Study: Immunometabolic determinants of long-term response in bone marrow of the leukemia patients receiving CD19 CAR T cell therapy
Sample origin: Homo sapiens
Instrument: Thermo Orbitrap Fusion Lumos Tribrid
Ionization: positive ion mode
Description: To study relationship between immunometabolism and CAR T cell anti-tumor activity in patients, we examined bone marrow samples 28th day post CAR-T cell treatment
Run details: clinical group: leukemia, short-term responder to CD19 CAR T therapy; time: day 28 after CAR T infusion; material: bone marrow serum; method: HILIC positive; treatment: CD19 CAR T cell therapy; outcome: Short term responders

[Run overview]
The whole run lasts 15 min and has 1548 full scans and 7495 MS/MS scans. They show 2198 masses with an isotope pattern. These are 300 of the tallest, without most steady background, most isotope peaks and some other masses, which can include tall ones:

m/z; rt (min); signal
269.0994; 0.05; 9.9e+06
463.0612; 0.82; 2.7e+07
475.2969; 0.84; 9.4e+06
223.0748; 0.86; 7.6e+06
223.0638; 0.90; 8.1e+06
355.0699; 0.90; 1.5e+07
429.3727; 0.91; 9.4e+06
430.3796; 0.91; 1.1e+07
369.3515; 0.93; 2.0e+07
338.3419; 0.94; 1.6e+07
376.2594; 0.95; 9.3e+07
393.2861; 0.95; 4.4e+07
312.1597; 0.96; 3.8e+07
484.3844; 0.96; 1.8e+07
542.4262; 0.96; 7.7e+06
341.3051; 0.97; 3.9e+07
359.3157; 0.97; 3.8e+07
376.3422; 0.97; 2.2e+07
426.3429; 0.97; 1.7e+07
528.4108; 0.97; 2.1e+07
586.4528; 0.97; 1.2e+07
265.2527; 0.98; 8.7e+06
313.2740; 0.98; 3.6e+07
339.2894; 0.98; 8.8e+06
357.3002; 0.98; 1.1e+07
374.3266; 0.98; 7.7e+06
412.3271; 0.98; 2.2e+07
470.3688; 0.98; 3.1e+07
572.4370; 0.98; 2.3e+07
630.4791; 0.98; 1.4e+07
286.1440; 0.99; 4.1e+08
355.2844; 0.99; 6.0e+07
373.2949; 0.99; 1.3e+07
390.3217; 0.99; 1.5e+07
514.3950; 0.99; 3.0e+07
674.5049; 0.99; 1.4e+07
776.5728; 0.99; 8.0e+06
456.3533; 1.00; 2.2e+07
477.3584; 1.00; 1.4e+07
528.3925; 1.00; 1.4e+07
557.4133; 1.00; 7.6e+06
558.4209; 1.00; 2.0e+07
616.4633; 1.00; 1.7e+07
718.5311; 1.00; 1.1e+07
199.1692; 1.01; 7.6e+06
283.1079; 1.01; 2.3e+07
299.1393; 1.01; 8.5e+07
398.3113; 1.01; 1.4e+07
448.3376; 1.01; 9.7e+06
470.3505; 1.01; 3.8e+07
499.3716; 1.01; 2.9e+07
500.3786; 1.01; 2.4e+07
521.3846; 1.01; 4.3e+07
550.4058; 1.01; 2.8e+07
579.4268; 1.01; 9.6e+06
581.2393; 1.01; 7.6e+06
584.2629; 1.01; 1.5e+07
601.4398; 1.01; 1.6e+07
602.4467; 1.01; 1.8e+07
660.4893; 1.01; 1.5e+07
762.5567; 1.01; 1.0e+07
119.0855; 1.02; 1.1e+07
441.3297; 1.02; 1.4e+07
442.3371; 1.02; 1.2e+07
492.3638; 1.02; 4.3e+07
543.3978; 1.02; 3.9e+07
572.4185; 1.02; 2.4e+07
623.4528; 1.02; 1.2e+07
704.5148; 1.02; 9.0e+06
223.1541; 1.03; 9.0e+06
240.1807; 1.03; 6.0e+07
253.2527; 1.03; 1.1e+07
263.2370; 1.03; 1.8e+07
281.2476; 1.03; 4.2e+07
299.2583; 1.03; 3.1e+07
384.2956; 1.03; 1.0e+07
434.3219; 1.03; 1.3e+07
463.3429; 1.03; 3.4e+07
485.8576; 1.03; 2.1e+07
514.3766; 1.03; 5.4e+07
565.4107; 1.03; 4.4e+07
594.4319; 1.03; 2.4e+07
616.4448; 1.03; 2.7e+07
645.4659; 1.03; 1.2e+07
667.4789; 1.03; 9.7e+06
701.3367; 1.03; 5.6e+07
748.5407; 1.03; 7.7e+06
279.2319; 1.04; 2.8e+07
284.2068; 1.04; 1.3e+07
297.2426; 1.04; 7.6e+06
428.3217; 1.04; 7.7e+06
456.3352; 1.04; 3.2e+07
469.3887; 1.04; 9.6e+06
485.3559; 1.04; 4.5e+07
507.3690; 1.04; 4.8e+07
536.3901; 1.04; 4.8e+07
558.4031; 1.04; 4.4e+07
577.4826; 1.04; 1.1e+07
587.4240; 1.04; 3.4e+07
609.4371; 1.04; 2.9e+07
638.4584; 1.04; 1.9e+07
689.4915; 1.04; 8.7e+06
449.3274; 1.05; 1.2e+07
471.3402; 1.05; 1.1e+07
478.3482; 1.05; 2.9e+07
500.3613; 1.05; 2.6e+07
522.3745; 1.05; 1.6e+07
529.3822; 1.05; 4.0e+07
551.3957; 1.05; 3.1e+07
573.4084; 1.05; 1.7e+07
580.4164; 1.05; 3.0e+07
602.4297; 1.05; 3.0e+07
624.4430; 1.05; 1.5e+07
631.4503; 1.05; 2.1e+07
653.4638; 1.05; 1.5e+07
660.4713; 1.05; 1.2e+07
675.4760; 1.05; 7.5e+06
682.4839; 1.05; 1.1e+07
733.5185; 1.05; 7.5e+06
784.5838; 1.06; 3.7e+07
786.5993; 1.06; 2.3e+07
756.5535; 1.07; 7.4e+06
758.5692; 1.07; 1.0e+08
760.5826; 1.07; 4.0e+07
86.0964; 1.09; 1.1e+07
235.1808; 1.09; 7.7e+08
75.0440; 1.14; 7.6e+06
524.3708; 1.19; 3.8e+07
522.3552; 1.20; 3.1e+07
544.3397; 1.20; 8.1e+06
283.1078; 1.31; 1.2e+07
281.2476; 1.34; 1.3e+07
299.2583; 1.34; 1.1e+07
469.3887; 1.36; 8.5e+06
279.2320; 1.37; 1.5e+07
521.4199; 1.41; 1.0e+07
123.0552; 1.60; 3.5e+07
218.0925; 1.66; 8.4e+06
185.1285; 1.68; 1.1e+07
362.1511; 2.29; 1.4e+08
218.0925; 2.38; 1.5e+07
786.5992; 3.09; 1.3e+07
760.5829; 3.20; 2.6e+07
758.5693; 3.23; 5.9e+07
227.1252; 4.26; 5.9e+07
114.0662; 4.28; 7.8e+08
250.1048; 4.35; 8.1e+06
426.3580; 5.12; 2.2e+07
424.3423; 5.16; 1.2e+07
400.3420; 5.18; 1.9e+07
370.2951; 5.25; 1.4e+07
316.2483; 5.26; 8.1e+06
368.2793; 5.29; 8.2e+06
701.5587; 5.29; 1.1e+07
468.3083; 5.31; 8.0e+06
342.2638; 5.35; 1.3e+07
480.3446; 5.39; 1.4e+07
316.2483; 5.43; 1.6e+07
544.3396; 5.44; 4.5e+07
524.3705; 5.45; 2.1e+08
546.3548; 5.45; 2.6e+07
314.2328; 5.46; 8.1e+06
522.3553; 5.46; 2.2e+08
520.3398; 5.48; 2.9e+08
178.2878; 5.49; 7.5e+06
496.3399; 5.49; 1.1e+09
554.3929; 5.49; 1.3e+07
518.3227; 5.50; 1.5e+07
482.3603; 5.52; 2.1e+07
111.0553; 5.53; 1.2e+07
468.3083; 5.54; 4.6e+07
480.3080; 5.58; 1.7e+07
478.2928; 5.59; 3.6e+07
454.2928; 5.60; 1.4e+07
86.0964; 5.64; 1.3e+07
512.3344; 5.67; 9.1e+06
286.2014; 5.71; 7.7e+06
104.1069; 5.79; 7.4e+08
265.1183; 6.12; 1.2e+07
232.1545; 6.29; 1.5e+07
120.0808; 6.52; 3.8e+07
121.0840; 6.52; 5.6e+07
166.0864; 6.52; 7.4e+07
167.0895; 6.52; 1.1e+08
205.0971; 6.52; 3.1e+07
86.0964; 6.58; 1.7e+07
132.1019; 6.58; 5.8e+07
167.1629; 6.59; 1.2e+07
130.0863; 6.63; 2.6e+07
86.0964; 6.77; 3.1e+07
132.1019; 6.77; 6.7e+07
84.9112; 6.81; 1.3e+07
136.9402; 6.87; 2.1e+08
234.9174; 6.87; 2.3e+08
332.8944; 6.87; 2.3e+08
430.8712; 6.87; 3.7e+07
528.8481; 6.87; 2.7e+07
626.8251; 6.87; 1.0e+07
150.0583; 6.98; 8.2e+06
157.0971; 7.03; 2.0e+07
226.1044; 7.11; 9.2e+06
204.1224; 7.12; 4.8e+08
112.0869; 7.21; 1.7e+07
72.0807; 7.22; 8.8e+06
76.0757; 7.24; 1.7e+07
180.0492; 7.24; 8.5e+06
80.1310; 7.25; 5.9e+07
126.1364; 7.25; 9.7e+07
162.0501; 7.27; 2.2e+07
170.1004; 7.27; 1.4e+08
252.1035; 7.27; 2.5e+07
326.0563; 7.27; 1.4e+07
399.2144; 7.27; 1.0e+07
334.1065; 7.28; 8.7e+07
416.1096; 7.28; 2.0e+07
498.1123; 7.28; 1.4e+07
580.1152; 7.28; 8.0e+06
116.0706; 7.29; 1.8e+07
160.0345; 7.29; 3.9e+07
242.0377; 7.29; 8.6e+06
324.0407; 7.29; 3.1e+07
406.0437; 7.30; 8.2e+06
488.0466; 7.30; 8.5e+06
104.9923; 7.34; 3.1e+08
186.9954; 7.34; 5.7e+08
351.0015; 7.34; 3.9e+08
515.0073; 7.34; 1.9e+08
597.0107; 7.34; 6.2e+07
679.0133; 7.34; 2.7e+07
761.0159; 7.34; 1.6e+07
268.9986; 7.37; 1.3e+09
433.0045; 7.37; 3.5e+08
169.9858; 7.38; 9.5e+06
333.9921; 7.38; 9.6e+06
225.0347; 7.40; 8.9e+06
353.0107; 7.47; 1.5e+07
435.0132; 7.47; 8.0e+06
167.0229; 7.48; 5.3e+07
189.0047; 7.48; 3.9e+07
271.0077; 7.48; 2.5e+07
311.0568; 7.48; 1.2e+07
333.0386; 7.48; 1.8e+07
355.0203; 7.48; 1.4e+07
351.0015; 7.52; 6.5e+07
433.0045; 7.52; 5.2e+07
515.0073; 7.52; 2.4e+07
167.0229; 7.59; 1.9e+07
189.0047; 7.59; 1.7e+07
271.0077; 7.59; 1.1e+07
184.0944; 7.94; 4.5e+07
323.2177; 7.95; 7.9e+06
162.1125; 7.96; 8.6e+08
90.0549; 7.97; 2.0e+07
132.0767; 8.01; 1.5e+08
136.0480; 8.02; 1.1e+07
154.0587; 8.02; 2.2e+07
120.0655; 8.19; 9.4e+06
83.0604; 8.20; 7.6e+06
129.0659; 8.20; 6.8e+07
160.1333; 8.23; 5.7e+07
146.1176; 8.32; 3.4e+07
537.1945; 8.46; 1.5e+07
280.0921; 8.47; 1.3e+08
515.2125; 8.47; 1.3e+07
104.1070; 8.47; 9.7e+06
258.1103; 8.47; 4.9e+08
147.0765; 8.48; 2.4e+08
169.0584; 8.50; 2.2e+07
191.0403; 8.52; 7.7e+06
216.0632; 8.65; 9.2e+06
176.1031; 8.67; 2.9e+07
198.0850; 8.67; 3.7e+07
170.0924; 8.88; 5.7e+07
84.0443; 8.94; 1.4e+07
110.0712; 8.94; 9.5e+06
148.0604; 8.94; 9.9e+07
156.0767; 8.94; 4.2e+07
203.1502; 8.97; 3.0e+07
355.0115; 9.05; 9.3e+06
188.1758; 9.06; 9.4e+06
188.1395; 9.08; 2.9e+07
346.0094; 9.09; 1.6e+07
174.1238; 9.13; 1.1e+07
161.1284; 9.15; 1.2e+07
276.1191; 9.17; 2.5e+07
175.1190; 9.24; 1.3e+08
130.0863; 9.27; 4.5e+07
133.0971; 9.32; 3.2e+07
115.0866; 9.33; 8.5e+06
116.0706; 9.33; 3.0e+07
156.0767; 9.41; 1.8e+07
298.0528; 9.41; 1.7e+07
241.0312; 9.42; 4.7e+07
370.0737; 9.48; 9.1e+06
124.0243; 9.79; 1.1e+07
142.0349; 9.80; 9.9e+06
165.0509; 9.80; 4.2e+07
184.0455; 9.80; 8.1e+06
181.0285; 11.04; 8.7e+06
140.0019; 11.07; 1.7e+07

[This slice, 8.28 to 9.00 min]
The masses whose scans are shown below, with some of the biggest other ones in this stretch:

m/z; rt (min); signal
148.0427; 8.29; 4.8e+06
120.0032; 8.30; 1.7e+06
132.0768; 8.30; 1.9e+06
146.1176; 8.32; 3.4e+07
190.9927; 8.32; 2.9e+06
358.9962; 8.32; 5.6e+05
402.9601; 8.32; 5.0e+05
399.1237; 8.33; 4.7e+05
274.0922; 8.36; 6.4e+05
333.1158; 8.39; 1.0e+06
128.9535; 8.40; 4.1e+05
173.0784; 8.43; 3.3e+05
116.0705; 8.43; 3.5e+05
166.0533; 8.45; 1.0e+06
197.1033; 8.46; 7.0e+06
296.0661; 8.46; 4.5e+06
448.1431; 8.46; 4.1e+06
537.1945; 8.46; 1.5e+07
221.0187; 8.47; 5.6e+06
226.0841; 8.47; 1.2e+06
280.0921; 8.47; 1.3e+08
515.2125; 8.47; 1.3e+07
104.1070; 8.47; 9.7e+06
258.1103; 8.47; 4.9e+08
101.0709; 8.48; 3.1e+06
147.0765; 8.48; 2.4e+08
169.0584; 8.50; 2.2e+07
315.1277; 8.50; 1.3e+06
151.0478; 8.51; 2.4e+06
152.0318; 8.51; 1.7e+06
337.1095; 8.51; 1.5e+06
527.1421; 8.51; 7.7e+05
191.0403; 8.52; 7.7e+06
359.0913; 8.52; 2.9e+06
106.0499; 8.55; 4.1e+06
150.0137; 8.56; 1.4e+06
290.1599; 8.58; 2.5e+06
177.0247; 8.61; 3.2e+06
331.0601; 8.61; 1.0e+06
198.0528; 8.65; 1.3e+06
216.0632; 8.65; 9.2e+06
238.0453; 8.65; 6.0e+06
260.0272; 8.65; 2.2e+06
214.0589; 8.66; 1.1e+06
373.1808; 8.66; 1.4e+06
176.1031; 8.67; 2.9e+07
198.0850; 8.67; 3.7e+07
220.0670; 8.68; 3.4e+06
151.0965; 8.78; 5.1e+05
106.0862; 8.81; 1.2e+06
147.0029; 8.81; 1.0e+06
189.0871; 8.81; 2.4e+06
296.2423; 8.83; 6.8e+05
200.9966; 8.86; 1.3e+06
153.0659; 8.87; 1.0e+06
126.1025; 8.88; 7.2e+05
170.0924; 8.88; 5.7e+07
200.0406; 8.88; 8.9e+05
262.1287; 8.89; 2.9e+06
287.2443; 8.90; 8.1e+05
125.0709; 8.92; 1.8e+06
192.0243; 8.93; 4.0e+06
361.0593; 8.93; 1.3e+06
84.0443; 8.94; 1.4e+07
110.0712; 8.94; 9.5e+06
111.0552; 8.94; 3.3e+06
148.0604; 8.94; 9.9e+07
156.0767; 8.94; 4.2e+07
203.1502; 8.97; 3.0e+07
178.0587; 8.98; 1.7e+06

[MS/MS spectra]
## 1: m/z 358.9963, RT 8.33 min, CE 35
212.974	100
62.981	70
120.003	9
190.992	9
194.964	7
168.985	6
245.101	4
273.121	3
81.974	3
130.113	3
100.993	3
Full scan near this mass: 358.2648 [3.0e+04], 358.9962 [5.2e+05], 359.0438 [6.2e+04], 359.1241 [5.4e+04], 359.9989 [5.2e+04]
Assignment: Reads as inorganic or metal-containing ion.

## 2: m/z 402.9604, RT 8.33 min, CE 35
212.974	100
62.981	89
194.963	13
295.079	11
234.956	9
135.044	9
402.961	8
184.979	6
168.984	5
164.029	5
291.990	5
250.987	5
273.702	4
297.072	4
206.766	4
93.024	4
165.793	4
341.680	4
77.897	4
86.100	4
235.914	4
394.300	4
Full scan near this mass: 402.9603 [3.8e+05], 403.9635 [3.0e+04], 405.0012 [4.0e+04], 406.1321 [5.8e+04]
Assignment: Reads as inorganic or metal-containing ion.

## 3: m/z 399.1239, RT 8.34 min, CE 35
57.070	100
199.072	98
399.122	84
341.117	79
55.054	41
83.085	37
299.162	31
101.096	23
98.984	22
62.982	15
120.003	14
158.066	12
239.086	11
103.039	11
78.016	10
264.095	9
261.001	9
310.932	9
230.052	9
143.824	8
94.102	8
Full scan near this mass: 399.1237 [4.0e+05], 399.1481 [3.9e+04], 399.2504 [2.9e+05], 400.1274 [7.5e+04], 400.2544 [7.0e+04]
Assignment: Fragments with one fitting formula: 103.039 C4H7O3+, 101.096 C6H13O+, 83.085 C6H11+, 57.070 C4H9+, 55.054 C4H7+. No confident formula. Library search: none.

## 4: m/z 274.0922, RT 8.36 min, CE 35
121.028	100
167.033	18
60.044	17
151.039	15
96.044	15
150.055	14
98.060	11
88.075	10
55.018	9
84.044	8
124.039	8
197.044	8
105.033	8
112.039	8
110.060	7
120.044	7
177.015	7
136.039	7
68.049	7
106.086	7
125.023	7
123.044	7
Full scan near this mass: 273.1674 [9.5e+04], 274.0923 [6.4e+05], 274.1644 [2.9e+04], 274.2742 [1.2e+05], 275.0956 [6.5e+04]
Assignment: Tentatively 5-N-Acetyl-2-deoxy-2,3-didehydro-neuraminic acid, CC(=O)NC1C(O)C=C(C(=O)O)OC1C(O)C(O)CO or a related isomer (C11H17NO8, [M+H-H2O]+).
Structure candidates, most likely first:
  38% 5-N-Acetyl-2-deoxy-2,3-didehydro-neuraminic acid, CC(=O)NC1C(O)C=C(C(=O)O)OC1C(O)C(O)CO as [M+H-H2O]+
  27% N-acetylneuraminate, CC(=O)NC1C(O)CC(O)(C(=O)O)OC1C(O)C(O)CO as [M+H-2H2O]+
  6% CC(=O)NC1C2CC(O)(OC1C(O)C(O)CO)C(=O)O2 as [M+H-H2O]+
  6% CC1=NC2C(C=C(C(=O)O)OC2C(O)C(O)CO)O1 as [M+H]+
  23% other
Assigned peaks:
  m/z 55.018 C3H3O+
  m/z 60.044 C2H6NO+
  m/z 68.049 C4H6N+
  m/z 84.044 C4H6NO+ (C7H10O6 lost)
  m/z 88.075 C4H10NO+ (C7H6O6 lost)
  m/z 96.044 C5H6NO+ (C6H10O6 lost)
  m/z 98.060 C5H8NO+ (C6H8O6 lost)
  m/z 105.033 C7H5O+ (C4H11NO6 lost)
  m/z 106.086 C4H12NO2+ (C7H4O5 lost)
  m/z 110.060 C6H8NO+ (C5H8O6 lost)
  m/z 112.039 C5H6NO2+ (C6H10O5 lost)
  m/z 120.044 C7H6NO+ (C4H10O6 lost)
  m/z 121.028 C7H5O2+ (C4H11NO5 lost)
  m/z 123.044 C7H7O2+ (C4H9NO5 lost)
  m/z 124.039 C6H6NO2+ (C5H10O5 lost)
  m/z 125.023 C6H5O3+ (C5H11NO4 lost)
  m/z 136.039 C7H6NO2+ (C4H10O5 lost)
  m/z 150.055 C8H8NO2+ (C3H8O5 lost)
  m/z 151.039 C8H7O3+ (C3H9NO4 lost)
  m/z 167.033 C8H7O4+ (C3H9NO3 lost)
  m/z 197.044 C9H9O5+ (C2H7NO2 lost)

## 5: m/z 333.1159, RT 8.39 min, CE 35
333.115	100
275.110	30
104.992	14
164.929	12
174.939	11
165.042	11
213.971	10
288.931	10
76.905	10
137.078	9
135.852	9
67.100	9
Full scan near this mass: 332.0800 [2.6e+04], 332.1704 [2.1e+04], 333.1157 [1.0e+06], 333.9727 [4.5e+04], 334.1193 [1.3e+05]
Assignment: Tentative composition C12H22NaO9+. A better scan would help confirm this.

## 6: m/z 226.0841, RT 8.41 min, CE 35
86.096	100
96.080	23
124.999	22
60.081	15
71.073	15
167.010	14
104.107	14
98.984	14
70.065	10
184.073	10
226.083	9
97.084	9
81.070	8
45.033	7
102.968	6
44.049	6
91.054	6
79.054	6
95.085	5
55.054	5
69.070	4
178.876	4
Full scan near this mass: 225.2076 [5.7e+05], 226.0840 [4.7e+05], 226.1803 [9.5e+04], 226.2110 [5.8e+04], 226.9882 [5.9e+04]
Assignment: Tentative composition C7H17NO5P+.
Structure candidates for C7H17NO5P [M]+, most likely first:
  11% 2-[acetyloxy(hydroxy)phosphoryl]oxyethyl-trimethylazanium, CC(=O)OP(=O)(O)OCC[N+](C)(C)C
  8% 2-[hydroxy(2-oxoethoxy)phosphoryl]oxyethyl-trimethylazanium, C[N+](C)(C)CCOP(=O)(O)OCC=O
  81% other
Assigned peaks:
  m/z 44.049 C2H6N+ (C5H11O5P lost)
  m/z 45.033 C2H5O+ (C5H12NO4P lost)
  m/z 55.054 C4H7+ (C3H10NO5P lost)
  m/z 60.081 C3H10N+ (C4H7O5P lost)
  m/z 69.070 C5H9+ (C2H8NO5P lost)
  m/z 70.065 C4H8N+ (C3H9O5P lost)
  m/z 79.054 C6H7+
  m/z 81.070 C6H9+
  m/z 86.096 C5H12N+ (C2H5O5P lost)
  m/z 91.054 C7H7+
  m/z 95.085 C7H11+
  m/z 96.080 C6H10N+
  m/z 98.984 H4O4P+ (C7H13NO lost)
  m/z 104.107 C5H14NO+ (C2H3O4P lost)
  m/z 124.999 C2H6O4P+ (C5H11NO lost)
  m/z 167.010 C4H8O5P+ (C3H9N lost)
  m/z 184.073 C5H15NO4P+ (C2H2O lost)
  m/z 226.083 C7H17NO5P+ precursor

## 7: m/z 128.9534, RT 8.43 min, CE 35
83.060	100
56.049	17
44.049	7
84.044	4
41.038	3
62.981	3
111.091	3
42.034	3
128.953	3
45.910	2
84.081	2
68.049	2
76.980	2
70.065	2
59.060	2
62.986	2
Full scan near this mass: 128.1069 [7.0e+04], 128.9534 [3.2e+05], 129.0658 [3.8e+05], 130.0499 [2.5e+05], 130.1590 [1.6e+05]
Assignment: No confident formula. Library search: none. The spectrum may be mixed.

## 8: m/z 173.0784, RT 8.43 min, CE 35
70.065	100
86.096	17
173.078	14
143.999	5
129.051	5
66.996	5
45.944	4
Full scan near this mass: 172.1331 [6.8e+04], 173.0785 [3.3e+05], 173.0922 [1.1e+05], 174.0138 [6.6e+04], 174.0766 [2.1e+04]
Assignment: Fragments with one fitting formula: 70.065 C4H8N+. Possible markers: 70.065 (proline immonium). No confident formula. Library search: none.

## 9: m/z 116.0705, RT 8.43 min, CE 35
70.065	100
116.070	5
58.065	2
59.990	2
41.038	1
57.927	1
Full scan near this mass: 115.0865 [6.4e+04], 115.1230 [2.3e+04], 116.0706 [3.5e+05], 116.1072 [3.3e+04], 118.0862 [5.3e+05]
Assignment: Likely formula C5H9NO2 ([M+H]+, ion C5H10NO2+). Class: Carboxylic acids and derivatives.
Structure candidates for C5H9NO2 [M+H]+, most likely first:
  38% Proline, O=C(O)C1CCCN1
  62% other
Assigned peaks:
  m/z 70.065 C4H8N+ (CH2O2 lost)
  m/z 116.070 C5H10NO2+ precursor

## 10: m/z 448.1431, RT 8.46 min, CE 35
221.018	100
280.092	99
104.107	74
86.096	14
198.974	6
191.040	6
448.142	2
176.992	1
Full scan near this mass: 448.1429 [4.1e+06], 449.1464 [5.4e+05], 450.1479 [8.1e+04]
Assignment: Fragments with one fitting formula: 104.107 C5H14NO+, 86.096 C5H12N+. Possible markers: 104.107 (choline). No confident formula. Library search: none.

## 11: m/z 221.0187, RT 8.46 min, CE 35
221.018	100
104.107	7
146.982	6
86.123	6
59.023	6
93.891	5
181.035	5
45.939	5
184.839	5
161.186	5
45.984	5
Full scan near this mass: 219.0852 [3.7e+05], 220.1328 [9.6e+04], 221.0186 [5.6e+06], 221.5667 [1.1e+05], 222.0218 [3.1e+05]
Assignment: The ion is C5H11NaO6P+. May be an in-source fragment.

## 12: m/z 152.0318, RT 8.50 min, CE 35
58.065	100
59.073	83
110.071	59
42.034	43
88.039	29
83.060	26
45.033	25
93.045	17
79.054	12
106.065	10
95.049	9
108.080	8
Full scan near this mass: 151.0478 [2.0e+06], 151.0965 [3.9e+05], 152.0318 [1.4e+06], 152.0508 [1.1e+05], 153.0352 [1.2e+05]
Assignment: The ion is C5H7NNaO3+. This ion alone may not settle the call. Some main peaks are unassigned, so the spectrum may be mixed.

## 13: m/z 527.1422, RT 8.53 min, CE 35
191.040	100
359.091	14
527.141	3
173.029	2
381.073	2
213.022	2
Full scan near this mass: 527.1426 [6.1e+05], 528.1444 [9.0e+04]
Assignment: Tentative formulas, best first: C27H24N2NaO8+ 0.58. If right, neutral C27H24N2O8, [M+Na]+. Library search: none.

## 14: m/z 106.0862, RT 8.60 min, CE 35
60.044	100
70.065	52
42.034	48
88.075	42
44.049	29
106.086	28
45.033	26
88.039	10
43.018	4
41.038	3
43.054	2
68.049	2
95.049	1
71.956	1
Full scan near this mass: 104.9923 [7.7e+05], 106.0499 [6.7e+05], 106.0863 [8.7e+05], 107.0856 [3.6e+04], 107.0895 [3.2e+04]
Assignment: Tentatively Diethanolamine, OCCNCCO (C4H11NO2, [M+H]+). Class: Organonitrogen compounds.
Structure candidates for C4H11NO2 [M+H]+, most likely first:
  56% Diethanolamine, OCCNCCO
  44% other
Assigned peaks:
  m/z 42.034 C2H4N+
  m/z 44.049 C2H6N+ (C2H6O2 lost)
  m/z 45.033 C2H5O+ (C2H7NO lost)
  m/z 60.044 C2H6NO+ (C2H6O lost)
  m/z 70.065 C4H8N+ (2 H2O lost)
  m/z 88.075 C4H10NO+ (H2O lost)
  m/z 106.086 C4H12NO2+ precursor

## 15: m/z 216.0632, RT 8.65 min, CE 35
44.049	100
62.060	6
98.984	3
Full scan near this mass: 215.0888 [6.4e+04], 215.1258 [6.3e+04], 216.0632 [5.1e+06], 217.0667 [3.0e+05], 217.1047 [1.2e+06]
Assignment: [M+H]+ of C5H14NO6P, probably glycerol-3-phosphoethanolamine, NCCOP(=O)(O)OCC(O)CO.
Structure candidates for C5H14NO6P [M+H]+, most likely first:
  77% glycerol-3-phosphoethanolamine, NCCOP(=O)(O)OCC(O)CO
  23% other
Assigned peaks:
  m/z 44.049 C2H6N+ (C3H9O6P lost)
  m/z 62.060 C2H8NO+ (C3H7O5P lost)

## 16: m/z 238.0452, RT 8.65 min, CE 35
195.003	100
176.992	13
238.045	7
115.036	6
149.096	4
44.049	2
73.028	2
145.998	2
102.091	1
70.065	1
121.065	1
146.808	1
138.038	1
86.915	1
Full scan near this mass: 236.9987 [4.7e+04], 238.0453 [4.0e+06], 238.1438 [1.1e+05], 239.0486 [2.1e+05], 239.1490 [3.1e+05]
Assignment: Appears at about the same time as scan 15, and the two masses fit one molecule, C5H14NO6P, as [M+H]+ there and [M+Na]+ here. Tentatively glycerol-3-phosphoethanolamine, NCCOP(=O)(O)OCC(O)CO (C5H14NO6P, [M+Na]+). Class: Glycerophospholipids.
Structure candidates for C5H14NO6P [M+Na]+, most likely first:
  61% glycerol-3-phosphoethanolamine, NCCOP(=O)(O)OCC(O)CO
  39% other
Assigned peaks:
  m/z 115.036 C3H8NaO3+ (C2H6NO3P lost)
  m/z 176.992 C3H7NaO5P+ (C2H7NO lost)
  m/z 195.003 C3H9NaO6P+ (C2H5N lost)
  m/z 238.045 C5H14NNaO6P+ precursor

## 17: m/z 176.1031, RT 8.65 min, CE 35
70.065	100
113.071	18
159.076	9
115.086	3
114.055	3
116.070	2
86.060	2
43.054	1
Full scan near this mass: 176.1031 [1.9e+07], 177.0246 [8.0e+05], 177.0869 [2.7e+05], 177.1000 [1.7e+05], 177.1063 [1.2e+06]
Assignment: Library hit: Citrulline; C6H13N3O3; [M+H]+; NC(=O)NCCCC(N)C(=O)O.
Assigned peaks:
  m/z 43.054 C3H7+ (C3H7N3O3 lost)
  m/z 70.065 C4H8N+ (C2H6N2O3 lost)
  m/z 86.060 C4H8NO+ (C2H6N2O2 lost)
  m/z 113.071 C5H9N2O+ (CH5NO2 lost)
  m/z 114.055 C5H8NO2+ (CH6N2O lost)
  m/z 115.086 C5H11N2O+ (CH3NO2 lost)
  m/z 116.070 C5H10NO2+ (piece *CCCC(N)C(=O)O)
  m/z 159.076 C6H11N2O3+ (NH3 lost)

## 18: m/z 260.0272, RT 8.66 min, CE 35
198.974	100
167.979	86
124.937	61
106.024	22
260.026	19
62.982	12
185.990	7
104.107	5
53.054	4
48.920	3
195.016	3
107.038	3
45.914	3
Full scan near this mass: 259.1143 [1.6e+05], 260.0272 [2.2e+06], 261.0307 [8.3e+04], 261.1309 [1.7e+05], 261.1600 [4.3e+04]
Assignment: Comes out with scan 15, and together they fit one molecule, C5H14NO6P, as [M+H]+ there and [M+2Na-H]+ here. Going by this scan only: Reads as inorganic or metal-containing ion.

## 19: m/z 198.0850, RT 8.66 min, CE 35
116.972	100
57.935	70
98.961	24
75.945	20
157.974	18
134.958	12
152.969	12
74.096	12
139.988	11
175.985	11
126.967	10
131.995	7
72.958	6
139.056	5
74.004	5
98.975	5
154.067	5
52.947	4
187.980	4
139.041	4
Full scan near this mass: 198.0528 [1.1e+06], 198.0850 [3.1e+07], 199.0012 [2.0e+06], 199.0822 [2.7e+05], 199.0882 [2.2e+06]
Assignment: Comes out with scan 17, and together they fit one molecule, C6H13N3O3, as [M+H]+ there and [M+Na]+ here. So this ion is probably C6H13N3NaO3+.

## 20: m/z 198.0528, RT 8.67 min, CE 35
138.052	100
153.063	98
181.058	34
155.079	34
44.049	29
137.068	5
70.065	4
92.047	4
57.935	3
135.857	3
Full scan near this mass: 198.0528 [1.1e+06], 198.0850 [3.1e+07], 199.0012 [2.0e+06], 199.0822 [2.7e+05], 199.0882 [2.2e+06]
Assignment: Tentative composition C5H13NO5P+. This ion alone may not settle the call. The spectrum may be mixed.

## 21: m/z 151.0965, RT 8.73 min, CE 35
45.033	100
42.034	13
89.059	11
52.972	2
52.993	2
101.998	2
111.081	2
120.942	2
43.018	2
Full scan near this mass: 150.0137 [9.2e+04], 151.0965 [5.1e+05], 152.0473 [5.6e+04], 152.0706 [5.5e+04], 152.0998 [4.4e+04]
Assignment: [M+H]+ of C6H14O4, probably Triethylene glycol, OCCOCCOCCO. Class: Organooxygen compounds.
Structure candidates for C6H14O4 [M+H]+, most likely first:
  77% Triethylene glycol, OCCOCCOCCO
  23% other
Assigned peaks:
  m/z 45.033 C2H5O+ (C4H10O3 lost)
  m/z 89.059 C4H9O2+ (piece *CCOCCO)

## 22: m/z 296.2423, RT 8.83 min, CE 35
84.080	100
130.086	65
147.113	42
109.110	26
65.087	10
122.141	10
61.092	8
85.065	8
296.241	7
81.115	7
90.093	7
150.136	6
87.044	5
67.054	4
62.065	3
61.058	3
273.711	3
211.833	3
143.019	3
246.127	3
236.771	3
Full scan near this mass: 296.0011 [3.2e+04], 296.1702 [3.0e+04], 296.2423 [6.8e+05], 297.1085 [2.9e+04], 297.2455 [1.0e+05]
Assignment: Fragments with one fitting formula: 87.044 C4H7O2+, 85.065 C5H9O+, 84.080 C5H10N+. Possible markers: 84.080 (lysine or pipecolate immonium). No confident formula. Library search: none.

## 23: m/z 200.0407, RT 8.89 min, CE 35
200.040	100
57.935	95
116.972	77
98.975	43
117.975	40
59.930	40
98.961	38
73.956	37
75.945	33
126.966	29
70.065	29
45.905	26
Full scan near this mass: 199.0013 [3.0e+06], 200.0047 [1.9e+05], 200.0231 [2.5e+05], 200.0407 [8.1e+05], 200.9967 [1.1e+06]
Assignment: Reads as inorganic or metal-containing ion.

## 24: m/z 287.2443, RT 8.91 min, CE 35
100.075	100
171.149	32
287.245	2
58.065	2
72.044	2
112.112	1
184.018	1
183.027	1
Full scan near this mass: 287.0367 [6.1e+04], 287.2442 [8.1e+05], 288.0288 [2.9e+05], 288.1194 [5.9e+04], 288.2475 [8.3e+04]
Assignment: Tentatively N1,N12-Diacetylspermine, CC(=O)NCCCNCCCCNCCCNC(C)=O (C14H30N4O2, [M+H]+).
Structure candidates for C14H30N4O2 [M+H]+, most likely first:
  66% N1,N12-Diacetylspermine, CC(=O)NCCCNCCCCNCCCNC(C)=O
  34% other
Assigned peaks:
  m/z 100.075 C5H10NO+ (C9H21N3O lost)
  m/z 171.149 C9H19N2O+ (C5H12N2O lost)
  m/z 287.245 C14H31N4O2+ precursor

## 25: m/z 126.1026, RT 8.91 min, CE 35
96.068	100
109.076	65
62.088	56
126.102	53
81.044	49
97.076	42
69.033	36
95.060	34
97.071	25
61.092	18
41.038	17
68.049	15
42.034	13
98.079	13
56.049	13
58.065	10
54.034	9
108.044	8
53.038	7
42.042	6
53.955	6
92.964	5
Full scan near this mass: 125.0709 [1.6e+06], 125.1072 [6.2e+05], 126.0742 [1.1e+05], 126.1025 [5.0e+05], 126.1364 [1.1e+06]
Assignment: Tentatively 3-methylhistamine, Cn1cncc1CCN (C6H11N3, [M+H]+). The spectrum may be mixed.
Structure candidates for C6H11N3 [M+H]+, most likely first:
  64% 3-methylhistamine, Cn1cncc1CCN
  36% other
Assigned peaks:
  m/z 41.038 C3H5+ (C3H7N3 lost)
  m/z 42.034 C2H4N+ (C4H8N2 lost)
  m/z 53.038 C4H5+ (C2H7N3 lost)
  m/z 54.034 C3H4N+ (C3H8N2 lost)
  m/z 56.049 C3H6N+ (C3H6N2 lost)
  m/z 58.065 C3H8N+ (C3H4N2 lost)
  m/z 68.049 C4H6N+ (C2H6N2 lost)
  m/z 81.044 C4H5N2+ (C2H7N lost)
  m/z 95.060 C5H7N2+ (CH5N lost)
  m/z 97.076 C5H9N2+ (CH3N lost)
  m/z 109.076 C6H9N2+ (NH3 lost)
  m/z 126.102 C6H12N3+ precursor

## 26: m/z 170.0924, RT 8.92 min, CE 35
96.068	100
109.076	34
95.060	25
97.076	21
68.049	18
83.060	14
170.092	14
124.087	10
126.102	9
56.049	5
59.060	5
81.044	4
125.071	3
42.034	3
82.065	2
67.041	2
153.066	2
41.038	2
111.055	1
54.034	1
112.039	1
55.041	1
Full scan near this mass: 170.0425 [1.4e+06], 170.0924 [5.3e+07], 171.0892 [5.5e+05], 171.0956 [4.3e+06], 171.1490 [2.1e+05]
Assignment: [M+H]+ of C7H11N3O2, probably 3-methylhistidine, Cn1cncc1CC(N)C(=O)O. Class: Carboxylic acids and derivatives.
Structure candidates for C7H11N3O2 [M+H]+, most likely first:
  74% 3-methylhistidine, Cn1cncc1CC(N)C(=O)O
  5% 1-Methyl-L-histidine, Cn1cnc(CC(N)C(=O)O)c1
  21% other
Assigned peaks:
  m/z 56.049 C3H6N+ (C4H6N2O2 lost)
  m/z 59.060 C2H7N2+ (C5H5NO2 lost)
  m/z 68.049 C4H6N+ (C3H6N2O2 lost)
  m/z 83.060 C4H7N2+ (piece *c1cncn1C)
  m/z 95.060 C5H7N2+ (piece *Cc1cncn1C)
  m/z 97.076 C5H9N2+ (piece *Cc1cncn1C)
  m/z 109.076 C6H9N2+ (CH3NO2 lost)
  m/z 124.087 C6H10N3+ (CH2O2 lost)
  m/z 126.102 C6H12N3+ (CO2 lost)
  m/z 170.092 C7H12N3O2+ precursor

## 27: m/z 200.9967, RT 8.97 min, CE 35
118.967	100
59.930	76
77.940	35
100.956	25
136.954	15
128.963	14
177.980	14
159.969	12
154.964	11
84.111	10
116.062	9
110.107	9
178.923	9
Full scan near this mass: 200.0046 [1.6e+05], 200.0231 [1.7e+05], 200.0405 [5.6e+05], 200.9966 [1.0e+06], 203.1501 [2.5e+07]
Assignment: Reads as inorganic or metal-containing ion.

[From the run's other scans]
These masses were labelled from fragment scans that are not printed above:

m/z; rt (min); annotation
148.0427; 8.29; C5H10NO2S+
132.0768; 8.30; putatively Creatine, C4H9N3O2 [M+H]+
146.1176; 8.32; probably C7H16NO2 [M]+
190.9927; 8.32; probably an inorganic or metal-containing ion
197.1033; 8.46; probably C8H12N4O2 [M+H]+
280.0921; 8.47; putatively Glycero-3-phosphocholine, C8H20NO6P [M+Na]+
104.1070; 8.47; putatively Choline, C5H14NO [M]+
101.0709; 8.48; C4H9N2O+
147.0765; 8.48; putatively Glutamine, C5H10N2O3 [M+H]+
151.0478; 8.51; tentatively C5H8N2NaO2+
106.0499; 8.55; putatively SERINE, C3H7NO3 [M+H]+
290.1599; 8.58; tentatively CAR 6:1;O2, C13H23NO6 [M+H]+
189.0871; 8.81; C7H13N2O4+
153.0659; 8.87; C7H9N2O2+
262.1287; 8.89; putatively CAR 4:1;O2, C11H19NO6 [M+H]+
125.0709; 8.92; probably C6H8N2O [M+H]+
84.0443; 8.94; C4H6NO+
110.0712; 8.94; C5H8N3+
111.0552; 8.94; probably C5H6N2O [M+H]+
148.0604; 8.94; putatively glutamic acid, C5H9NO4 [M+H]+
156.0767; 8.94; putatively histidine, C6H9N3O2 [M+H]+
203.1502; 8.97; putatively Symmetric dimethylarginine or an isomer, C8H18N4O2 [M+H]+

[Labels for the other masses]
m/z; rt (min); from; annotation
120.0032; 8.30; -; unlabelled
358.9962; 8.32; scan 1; probably an inorganic or metal-containing ion
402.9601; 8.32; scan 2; probably an inorganic or metal-containing ion
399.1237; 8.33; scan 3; unlabelled
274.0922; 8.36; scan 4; tentatively 5-N-Acetyl-2-deoxy-2,3-didehydro-neuraminic acid or an isomer, C11H17NO8 [M+H-H2O]+
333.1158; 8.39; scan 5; tentatively C12H22NaO9+
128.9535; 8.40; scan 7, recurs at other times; unlabelled (perhaps background, or a peak's tail)
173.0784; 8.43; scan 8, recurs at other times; unlabelled (perhaps background, or a peak's tail)
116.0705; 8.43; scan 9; probably C5H9NO2 [M+H]+
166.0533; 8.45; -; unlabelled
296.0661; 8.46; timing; probably [M+K]+ of the molecule that gives 280.0921 (putatively Glycero-3-phosphocholine)
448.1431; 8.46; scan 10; unlabelled
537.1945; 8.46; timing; probably [2M+Na]+ of the molecule that gives 280.0921 (putatively Glycero-3-phosphocholine)
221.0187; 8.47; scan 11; probably C5H11NaO6P+
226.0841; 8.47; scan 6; tentatively C7H17NO5P+
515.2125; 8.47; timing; probably [2M+H]+ of the molecule that gives 280.0921 (putatively Glycero-3-phosphocholine)
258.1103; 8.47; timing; probably [M+H]+ of the molecule that gives 280.0921 (putatively Glycero-3-phosphocholine)
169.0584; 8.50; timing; probably [M+Na]+ of the molecule that gives 147.0765 (putatively Glutamine)
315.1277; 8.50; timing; probably [2M+Na]+ of the molecule that gives 147.0765 (putatively Glutamine)
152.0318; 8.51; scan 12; probably C5H7NNaO3+ (the spectrum may be mixed)
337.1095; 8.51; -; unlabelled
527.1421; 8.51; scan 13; unlabelled
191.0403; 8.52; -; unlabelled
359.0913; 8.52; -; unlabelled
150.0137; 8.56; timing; probably [M+2Na-H]+ of the molecule that gives 106.0499 (putatively SERINE)
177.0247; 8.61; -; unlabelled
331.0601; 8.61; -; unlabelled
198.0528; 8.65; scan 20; tentatively C5H13NO5P+ (the spectrum may be mixed)
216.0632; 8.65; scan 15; likely glycerol-3-phosphoethanolamine, C5H14NO6P [M+H]+
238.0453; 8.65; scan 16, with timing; probably [M+Na]+ of the molecule that gives 216.0632 (likely glycerol-3-phosphoethanolamine)
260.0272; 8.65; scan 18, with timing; probably [M+2Na-H]+ of the molecule that gives 216.0632 (likely glycerol-3-phosphoethanolamine)
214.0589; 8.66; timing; probably [M+K]+ of the molecule that gives 176.1031 (putatively Citrulline)
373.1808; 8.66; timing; probably [2M+Na]+ of the molecule that gives 176.1031 (putatively Citrulline)
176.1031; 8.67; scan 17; putatively Citrulline, C6H13N3O3 [M+H]+
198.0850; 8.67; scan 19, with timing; probably [M+Na]+ of the molecule that gives 176.1031 (putatively Citrulline)
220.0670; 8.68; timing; probably [M+2Na-H]+ of the molecule that gives 176.1031 (putatively Citrulline)
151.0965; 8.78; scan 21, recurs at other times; likely Triethylene glycol, C6H14O4 [M+H]+, usually a lab contaminant (perhaps background, or a peak's tail)
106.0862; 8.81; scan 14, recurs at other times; tentatively Diethanolamine, C4H11NO2 [M+H]+, usually a lab contaminant (perhaps background, or a peak's tail)
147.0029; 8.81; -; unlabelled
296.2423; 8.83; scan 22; unlabelled
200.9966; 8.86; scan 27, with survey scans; probably an isotope peak of 199.0012
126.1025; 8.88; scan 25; tentatively 3-methylhistamine, C6H11N3 [M+H]+ (the spectrum may be mixed)
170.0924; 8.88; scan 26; likely 3-methylhistidine, C7H11N3O2 [M+H]+
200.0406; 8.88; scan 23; probably an inorganic or metal-containing ion
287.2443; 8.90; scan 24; tentatively N1,N12-Diacetylspermine, C14H30N4O2 [M+H]+
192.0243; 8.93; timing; probably [M+2Na-H]+ of the molecule that gives 148.0604 (putatively glutamic acid)
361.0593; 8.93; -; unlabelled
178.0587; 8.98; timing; probably [M+Na]+ of the molecule that gives 156.0767 (putatively histidine)

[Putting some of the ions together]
- At 8.47 min, 5 masses probably come from one molecule, putatively Glycero-3-phosphocholine (C8H20NO6P): 280.0921 [M+Na]+, 258.1103 [M+H]+, 296.0661 [M+K]+, 515.2125 [2M+H]+ and 537.1945 [2M+Na]+.
- At 8.48 min, 3 masses probably come from one molecule, putatively Glutamine (C5H10N2O3): 147.0765 [M+H]+, 169.0584 [M+Na]+ and 315.1277 [2M+Na]+.
- At 8.55 min, 2 masses probably come from one molecule, putatively SERINE (C3H7NO3): 106.0499 [M+H]+ and 150.0137 [M+2Na-H]+.
- At 8.65 min, 3 masses probably come from one molecule, likely glycerol-3-phosphoethanolamine (C5H14NO6P): 216.0632 [M+H]+, 238.0453 [M+Na]+ and 260.0272 [M+2Na-H]+.
- At 8.67 min, 5 masses probably come from one molecule, putatively Citrulline (C6H13N3O3): 176.1031 [M+H]+, 198.0850 [M+Na]+, 214.0589 [M+K]+, 220.0670 [M+2Na-H]+ and 373.1808 [2M+Na]+.
- At 8.94 min, 2 masses probably come from one molecule, putatively glutamic acid (C5H9NO4): 148.0604 [M+H]+ and 192.0243 [M+2Na-H]+.
- At 8.94 min, 2 masses probably come from one molecule, putatively histidine (C6H9N3O2): 156.0767 [M+H]+ and 178.0587 [M+Na]+.